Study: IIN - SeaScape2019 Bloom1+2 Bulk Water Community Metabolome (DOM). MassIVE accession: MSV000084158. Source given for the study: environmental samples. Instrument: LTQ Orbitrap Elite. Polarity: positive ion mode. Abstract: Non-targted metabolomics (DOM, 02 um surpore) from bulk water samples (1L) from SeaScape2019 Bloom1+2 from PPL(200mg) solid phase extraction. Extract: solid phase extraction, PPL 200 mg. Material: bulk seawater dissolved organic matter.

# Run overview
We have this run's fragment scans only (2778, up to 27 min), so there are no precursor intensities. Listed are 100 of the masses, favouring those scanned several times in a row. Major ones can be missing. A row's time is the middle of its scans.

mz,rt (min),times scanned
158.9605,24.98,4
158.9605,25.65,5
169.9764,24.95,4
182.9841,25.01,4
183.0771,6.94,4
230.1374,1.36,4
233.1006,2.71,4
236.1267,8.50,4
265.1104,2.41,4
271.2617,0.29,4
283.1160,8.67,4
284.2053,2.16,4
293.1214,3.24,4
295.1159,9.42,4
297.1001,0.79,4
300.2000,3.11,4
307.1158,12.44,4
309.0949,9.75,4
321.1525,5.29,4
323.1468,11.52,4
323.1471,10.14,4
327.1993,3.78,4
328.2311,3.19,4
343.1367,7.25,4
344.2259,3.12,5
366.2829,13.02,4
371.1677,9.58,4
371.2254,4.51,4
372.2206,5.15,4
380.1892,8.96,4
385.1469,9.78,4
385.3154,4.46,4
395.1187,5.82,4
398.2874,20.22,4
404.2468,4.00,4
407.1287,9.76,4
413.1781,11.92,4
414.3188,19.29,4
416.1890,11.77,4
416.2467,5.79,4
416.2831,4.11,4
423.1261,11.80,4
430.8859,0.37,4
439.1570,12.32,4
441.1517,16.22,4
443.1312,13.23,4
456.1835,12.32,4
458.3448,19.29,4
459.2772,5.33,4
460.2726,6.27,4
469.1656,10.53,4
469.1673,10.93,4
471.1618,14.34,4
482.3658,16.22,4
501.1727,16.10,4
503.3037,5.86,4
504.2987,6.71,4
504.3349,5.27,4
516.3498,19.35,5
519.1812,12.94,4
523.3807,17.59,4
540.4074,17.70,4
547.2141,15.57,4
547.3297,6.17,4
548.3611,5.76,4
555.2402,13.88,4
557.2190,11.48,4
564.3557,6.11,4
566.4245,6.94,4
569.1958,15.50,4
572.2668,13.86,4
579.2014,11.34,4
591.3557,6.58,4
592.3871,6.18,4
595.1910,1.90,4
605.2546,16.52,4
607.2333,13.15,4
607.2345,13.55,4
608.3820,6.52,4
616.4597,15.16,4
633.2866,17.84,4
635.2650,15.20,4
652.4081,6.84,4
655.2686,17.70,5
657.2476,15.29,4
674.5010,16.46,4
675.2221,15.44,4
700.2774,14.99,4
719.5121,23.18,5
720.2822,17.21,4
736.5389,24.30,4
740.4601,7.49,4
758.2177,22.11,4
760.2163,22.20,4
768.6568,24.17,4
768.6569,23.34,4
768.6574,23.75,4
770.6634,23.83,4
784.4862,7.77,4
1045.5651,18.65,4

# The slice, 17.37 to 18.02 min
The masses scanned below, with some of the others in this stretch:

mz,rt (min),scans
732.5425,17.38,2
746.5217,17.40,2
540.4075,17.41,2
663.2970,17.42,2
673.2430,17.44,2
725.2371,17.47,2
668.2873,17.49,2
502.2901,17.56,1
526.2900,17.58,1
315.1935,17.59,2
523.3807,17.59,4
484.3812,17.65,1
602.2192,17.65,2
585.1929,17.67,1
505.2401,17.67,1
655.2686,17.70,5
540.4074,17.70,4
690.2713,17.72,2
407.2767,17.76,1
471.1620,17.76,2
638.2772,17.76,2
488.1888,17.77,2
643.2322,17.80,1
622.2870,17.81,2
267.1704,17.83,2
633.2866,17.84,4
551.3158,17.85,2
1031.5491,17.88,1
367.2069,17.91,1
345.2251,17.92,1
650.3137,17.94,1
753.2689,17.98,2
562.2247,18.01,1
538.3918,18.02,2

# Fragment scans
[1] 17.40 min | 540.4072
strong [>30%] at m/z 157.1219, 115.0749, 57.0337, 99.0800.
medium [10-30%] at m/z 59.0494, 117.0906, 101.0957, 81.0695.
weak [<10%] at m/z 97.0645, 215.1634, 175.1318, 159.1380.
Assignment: Likely formula C27H54O9 ([M+NH4]+, ion C27H58NO9+). Class: Organooxygen compounds.
Ranked candidates for C27H54O9 [M+NH4]+:
  C=CCOCC(C)OCC(C)OCC(C)OCC(C)OCC(C)OCC(C)OCC(C)OCC(C)O (in silico): 0.19
  C=CCOC(C)COC(C)COC(C)COC(C)COC(C)COC(C)COC(C)COC(C)CO (in silico): 0.03
  something else: 0.78

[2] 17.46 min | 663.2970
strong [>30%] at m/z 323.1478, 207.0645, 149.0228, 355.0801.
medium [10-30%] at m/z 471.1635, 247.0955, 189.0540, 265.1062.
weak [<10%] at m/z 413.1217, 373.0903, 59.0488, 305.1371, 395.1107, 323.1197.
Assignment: Likely formula C34H46O13 ([M+H]+, ion C34H47O13+). Class: Carboxylic acids and derivatives.

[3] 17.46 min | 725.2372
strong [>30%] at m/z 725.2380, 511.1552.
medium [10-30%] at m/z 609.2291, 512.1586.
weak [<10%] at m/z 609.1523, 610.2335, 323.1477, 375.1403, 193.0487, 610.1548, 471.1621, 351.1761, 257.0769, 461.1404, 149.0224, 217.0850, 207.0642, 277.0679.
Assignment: Ion formula probably C35H42NaO15+.

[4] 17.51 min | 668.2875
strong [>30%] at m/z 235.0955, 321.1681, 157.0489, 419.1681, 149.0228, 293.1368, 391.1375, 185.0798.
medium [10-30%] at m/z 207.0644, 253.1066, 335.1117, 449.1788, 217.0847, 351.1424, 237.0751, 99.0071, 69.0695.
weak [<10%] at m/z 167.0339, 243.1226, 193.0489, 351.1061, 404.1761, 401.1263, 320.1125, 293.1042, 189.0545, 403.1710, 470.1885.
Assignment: Ion formula probably C32H46NO14+. This ion alone may not settle the call.

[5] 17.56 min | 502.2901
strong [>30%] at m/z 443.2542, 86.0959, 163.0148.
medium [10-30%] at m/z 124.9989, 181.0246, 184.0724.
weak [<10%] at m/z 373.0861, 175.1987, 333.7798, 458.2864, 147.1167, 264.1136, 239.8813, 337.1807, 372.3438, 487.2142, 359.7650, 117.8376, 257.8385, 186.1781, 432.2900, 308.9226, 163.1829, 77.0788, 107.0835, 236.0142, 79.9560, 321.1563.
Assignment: Likely formula C25H44NO7P ([M+H]+, ion C25H45NO7P+). Class: Glycerophospholipids. A better scan would help confirm this.
Ranked candidates for C25H44NO7P [M+H]+:
  C[N+](C)(C)CCOP(=O)([O-])OCC(O)COC(=O)CCCCCCCCCCc1ccccc1 (in silico): 0.06
  something else: 0.94

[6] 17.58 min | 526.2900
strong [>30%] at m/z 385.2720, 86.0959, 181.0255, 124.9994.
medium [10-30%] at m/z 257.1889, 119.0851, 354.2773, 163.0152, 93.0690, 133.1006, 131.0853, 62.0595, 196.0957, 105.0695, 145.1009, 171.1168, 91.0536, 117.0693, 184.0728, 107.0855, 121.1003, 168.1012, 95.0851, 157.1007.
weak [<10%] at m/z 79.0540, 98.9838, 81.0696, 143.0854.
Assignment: Composition C27H45NO7P+; not identified further. Class: Glycerophospholipids.

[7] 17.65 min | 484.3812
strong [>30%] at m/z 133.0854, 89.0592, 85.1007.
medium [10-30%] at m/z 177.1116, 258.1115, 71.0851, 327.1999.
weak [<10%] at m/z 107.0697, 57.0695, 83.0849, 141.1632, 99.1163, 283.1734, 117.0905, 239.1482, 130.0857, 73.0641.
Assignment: Tentatively CCCCCCCCCCOCCOCCOCCOCCOCCOCCOCCO or a related isomer (C24H50O8, [M+NH4]+). Class: Organooxygen compounds.

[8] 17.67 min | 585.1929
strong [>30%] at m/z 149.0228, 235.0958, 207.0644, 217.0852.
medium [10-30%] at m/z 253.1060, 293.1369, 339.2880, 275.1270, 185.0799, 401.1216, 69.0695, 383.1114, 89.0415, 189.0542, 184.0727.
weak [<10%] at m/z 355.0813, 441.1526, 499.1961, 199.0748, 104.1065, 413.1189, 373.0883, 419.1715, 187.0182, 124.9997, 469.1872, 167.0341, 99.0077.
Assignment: Likely formula C30H32O12 ([M+H]+, ion C30H33O12+). Class: Carboxylic acids and derivatives.

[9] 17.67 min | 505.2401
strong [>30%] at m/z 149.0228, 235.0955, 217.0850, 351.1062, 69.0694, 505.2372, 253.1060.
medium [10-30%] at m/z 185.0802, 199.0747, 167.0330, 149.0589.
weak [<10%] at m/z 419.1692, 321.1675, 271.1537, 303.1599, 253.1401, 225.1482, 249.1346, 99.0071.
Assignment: Ion formula probably C27H37O9+.

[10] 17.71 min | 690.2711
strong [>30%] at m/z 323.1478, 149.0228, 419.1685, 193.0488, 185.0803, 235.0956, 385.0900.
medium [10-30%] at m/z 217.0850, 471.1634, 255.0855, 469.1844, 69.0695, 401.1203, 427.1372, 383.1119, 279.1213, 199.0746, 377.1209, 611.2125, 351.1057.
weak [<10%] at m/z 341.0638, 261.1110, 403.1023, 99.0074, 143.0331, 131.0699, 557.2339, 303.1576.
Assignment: Fragments: 419.1685 C22H27O8+, 323.1478 C17H23O6+, 149.0228 C8H5O3+. Likely formula C34H40O14 ([M+NH4]+, ion C34H44NO14+).

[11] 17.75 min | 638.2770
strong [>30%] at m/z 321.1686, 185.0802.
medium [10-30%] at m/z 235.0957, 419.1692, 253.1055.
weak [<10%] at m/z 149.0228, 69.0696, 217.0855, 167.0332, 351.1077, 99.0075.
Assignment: Likely formula C31H40O13 ([M+NH4]+, ion C31H44NO13+). Class: Carboxylic acids and derivatives.

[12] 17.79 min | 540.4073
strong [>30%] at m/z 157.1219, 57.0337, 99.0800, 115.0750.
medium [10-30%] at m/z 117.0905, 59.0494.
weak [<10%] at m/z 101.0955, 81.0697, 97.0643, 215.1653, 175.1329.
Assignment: Likely formula C27H54O9 ([M+NH4]+, ion C27H58NO9+). Class: Organooxygen compounds.
Ranked candidates for C27H54O9 [M+NH4]+:
  C=CCOCC(C)OCC(C)OCC(C)OCC(C)OCC(C)OCC(C)OCC(C)OCC(C)O (in silico): 0.19
  C=CCOC(C)COC(C)COC(C)COC(C)COC(C)COC(C)COC(C)COC(C)CO (in silico): 0.03
  something else: 0.78

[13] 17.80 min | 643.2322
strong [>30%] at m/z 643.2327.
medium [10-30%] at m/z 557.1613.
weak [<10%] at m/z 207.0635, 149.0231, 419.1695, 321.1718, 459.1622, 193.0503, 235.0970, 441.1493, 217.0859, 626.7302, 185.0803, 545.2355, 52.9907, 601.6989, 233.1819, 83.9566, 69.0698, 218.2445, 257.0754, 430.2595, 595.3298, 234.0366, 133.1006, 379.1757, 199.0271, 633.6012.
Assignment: Appears at about the same time as scan 11, and the two masses fit one molecule, C31H40O13, as [M+NH4]+ there and [M+Na]+ here. The ion is then C31H40NaO13+.

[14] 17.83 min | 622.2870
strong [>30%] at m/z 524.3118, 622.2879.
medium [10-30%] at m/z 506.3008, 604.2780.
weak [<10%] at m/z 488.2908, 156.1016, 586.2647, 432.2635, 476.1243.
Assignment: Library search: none. Formula: undetermined. Losses from the precursor: H2O to 604.2780, H3PO4 to 524.3118. Small ions: 156.1016 C8H14NO2+.

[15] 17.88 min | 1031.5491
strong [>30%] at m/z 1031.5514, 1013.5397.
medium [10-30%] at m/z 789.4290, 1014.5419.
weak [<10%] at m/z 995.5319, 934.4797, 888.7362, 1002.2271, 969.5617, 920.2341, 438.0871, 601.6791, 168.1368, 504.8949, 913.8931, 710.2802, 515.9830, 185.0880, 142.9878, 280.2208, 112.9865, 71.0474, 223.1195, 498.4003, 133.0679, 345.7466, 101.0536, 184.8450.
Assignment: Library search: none. Formula: undetermined. Losses from the precursor: H2O to 1013.5397, 2 H2O to 995.5319.

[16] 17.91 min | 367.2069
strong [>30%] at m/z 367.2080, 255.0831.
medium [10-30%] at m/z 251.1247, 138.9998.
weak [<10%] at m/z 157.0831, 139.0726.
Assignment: Likely formula C18H32O6 ([M+Na]+, ion C18H32NaO6+). Class: Fatty Acyls.

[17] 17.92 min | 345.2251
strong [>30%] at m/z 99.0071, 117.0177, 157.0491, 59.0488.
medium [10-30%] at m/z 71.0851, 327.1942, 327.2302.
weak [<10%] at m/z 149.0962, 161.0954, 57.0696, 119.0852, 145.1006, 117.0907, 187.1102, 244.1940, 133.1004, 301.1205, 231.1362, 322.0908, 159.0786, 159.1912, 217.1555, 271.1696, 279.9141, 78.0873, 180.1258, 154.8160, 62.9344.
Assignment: Elutes with scan 16, and the two masses fit one molecule, C18H32O6, as [M+Na]+ there and [M+H]+ here. That would make the ion C18H33O6+.
Ranked candidates for C18H32O6 [M+H]+:
  bis(3-butoxypropyl) (Z)-but-2-enedioate, CCCCOCCCOC(=O)C=CC(=O)OCCCOCCCC: 0.13
  CCCCCCCCOC(=O)C=CC(=O)OOOC(C)(C)CCC: 0.08
  bis[1-(3-methylbutoxy)ethyl] (E)-but-2-enedioate, CC(C)CCOC(C)OC(=O)C=CC(=O)OC(C)OCCC(C)C: 0.03
  something else: 0.76

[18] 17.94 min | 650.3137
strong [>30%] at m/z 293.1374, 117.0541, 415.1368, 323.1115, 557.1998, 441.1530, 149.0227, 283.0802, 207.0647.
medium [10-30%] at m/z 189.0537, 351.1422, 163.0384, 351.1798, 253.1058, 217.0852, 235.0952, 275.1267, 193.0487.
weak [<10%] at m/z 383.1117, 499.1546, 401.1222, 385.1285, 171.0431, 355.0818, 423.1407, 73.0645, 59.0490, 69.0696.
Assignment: Ion formula probably C33H48NO12+. This ion alone may not settle the call.

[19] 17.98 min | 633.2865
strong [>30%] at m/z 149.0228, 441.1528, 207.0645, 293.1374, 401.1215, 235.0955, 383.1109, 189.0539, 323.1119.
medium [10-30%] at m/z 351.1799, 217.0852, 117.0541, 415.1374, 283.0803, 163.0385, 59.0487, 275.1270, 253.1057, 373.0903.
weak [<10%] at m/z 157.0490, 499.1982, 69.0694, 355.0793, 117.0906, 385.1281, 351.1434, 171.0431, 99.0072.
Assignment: Likely formula C33H44O12 ([M+H]+, ion C33H45O12+).

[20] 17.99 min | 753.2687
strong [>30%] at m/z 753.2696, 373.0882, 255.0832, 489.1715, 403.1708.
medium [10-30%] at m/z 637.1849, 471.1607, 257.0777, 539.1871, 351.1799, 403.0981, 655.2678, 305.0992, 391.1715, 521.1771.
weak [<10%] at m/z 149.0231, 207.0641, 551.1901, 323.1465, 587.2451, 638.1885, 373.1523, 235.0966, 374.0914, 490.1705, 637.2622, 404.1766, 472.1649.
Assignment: Likely formula C37H46O15 ([M+Na]+, ion C37H46NaO15+).

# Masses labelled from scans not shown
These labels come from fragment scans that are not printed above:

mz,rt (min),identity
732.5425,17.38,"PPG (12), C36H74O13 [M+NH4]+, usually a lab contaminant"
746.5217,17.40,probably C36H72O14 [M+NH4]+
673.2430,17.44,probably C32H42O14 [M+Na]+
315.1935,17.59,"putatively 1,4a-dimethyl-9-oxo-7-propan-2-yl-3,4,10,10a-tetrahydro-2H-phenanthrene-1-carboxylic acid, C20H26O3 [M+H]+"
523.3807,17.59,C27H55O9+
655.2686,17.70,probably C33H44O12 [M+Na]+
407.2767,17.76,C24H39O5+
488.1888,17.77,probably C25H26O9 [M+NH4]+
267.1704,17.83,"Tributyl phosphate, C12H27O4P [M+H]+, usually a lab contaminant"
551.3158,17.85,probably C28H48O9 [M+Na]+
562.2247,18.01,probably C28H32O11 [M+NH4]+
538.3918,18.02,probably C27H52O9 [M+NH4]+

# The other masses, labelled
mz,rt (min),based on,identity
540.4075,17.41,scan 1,probably C27H54O9 [M+NH4]+
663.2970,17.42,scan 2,probably C34H46O13 [M+H]+
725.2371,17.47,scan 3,tentatively C35H42NaO15+
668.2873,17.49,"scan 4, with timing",probably [M+NH4]+ of the molecule that gives 673.2430 (C32H42O14)
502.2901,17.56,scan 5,probably C25H44NO7P [M+H]+
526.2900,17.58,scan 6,C27H45NO7P+
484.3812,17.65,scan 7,"tentatively CCCCCCCCCCOCCOCCOCCOCCOCCOCCOCCO or an isomer, C24H50O8 [M+NH4]+, usually a lab contaminant"
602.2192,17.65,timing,probably [M+NH4]+ of the molecule that gives 585.1929 (C30H32O12)
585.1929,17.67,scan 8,probably C30H32O12 [M+H]+
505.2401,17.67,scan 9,tentatively C27H37O9+
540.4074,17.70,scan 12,probably C27H54O9 [M+NH4]+
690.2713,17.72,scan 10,probably C34H40O14 [M+NH4]+
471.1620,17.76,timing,probably [M+H]+ of the molecule that gives 488.1888 (C25H26O9)
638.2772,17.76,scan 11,probably C31H40O13 [M+NH4]+
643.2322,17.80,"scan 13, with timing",probably [M+Na]+ of the molecule that gives 638.2772 (C31H40O13)
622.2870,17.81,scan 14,unlabelled
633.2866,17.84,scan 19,probably C33H44O12 [M+H]+
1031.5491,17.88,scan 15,unlabelled
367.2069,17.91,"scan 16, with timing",probably [M+Na]+ of the molecule that gives 345.2251 (C18H32O6)
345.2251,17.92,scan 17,probably C18H32O6 [M+H]+
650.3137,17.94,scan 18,tentatively C33H48NO12+
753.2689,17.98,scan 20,probably C37H46O15 [M+Na]+

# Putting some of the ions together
- At 17.44 min, 2 masses probably come from one molecule, C32H42O14: 673.2430 [M+Na]+ and 668.2873 [M+NH4]+.
- At 17.67 min, 2 masses probably come from one molecule, C30H32O12: 585.1929 [M+H]+ and 602.2192 [M+NH4]+.
- At 17.76 min, 2 masses probably come from one molecule, C31H40O13: 638.2772 [M+NH4]+ and 643.2322 [M+Na]+.
- At 17.77 min, 2 masses probably come from one molecule, C25H26O9: 488.1888 [M+NH4]+ and 471.1620 [M+H]+.
- At 17.92 min, 2 masses probably come from one molecule, C18H32O6: 345.2251 [M+H]+ and 367.2069 [M+Na]+.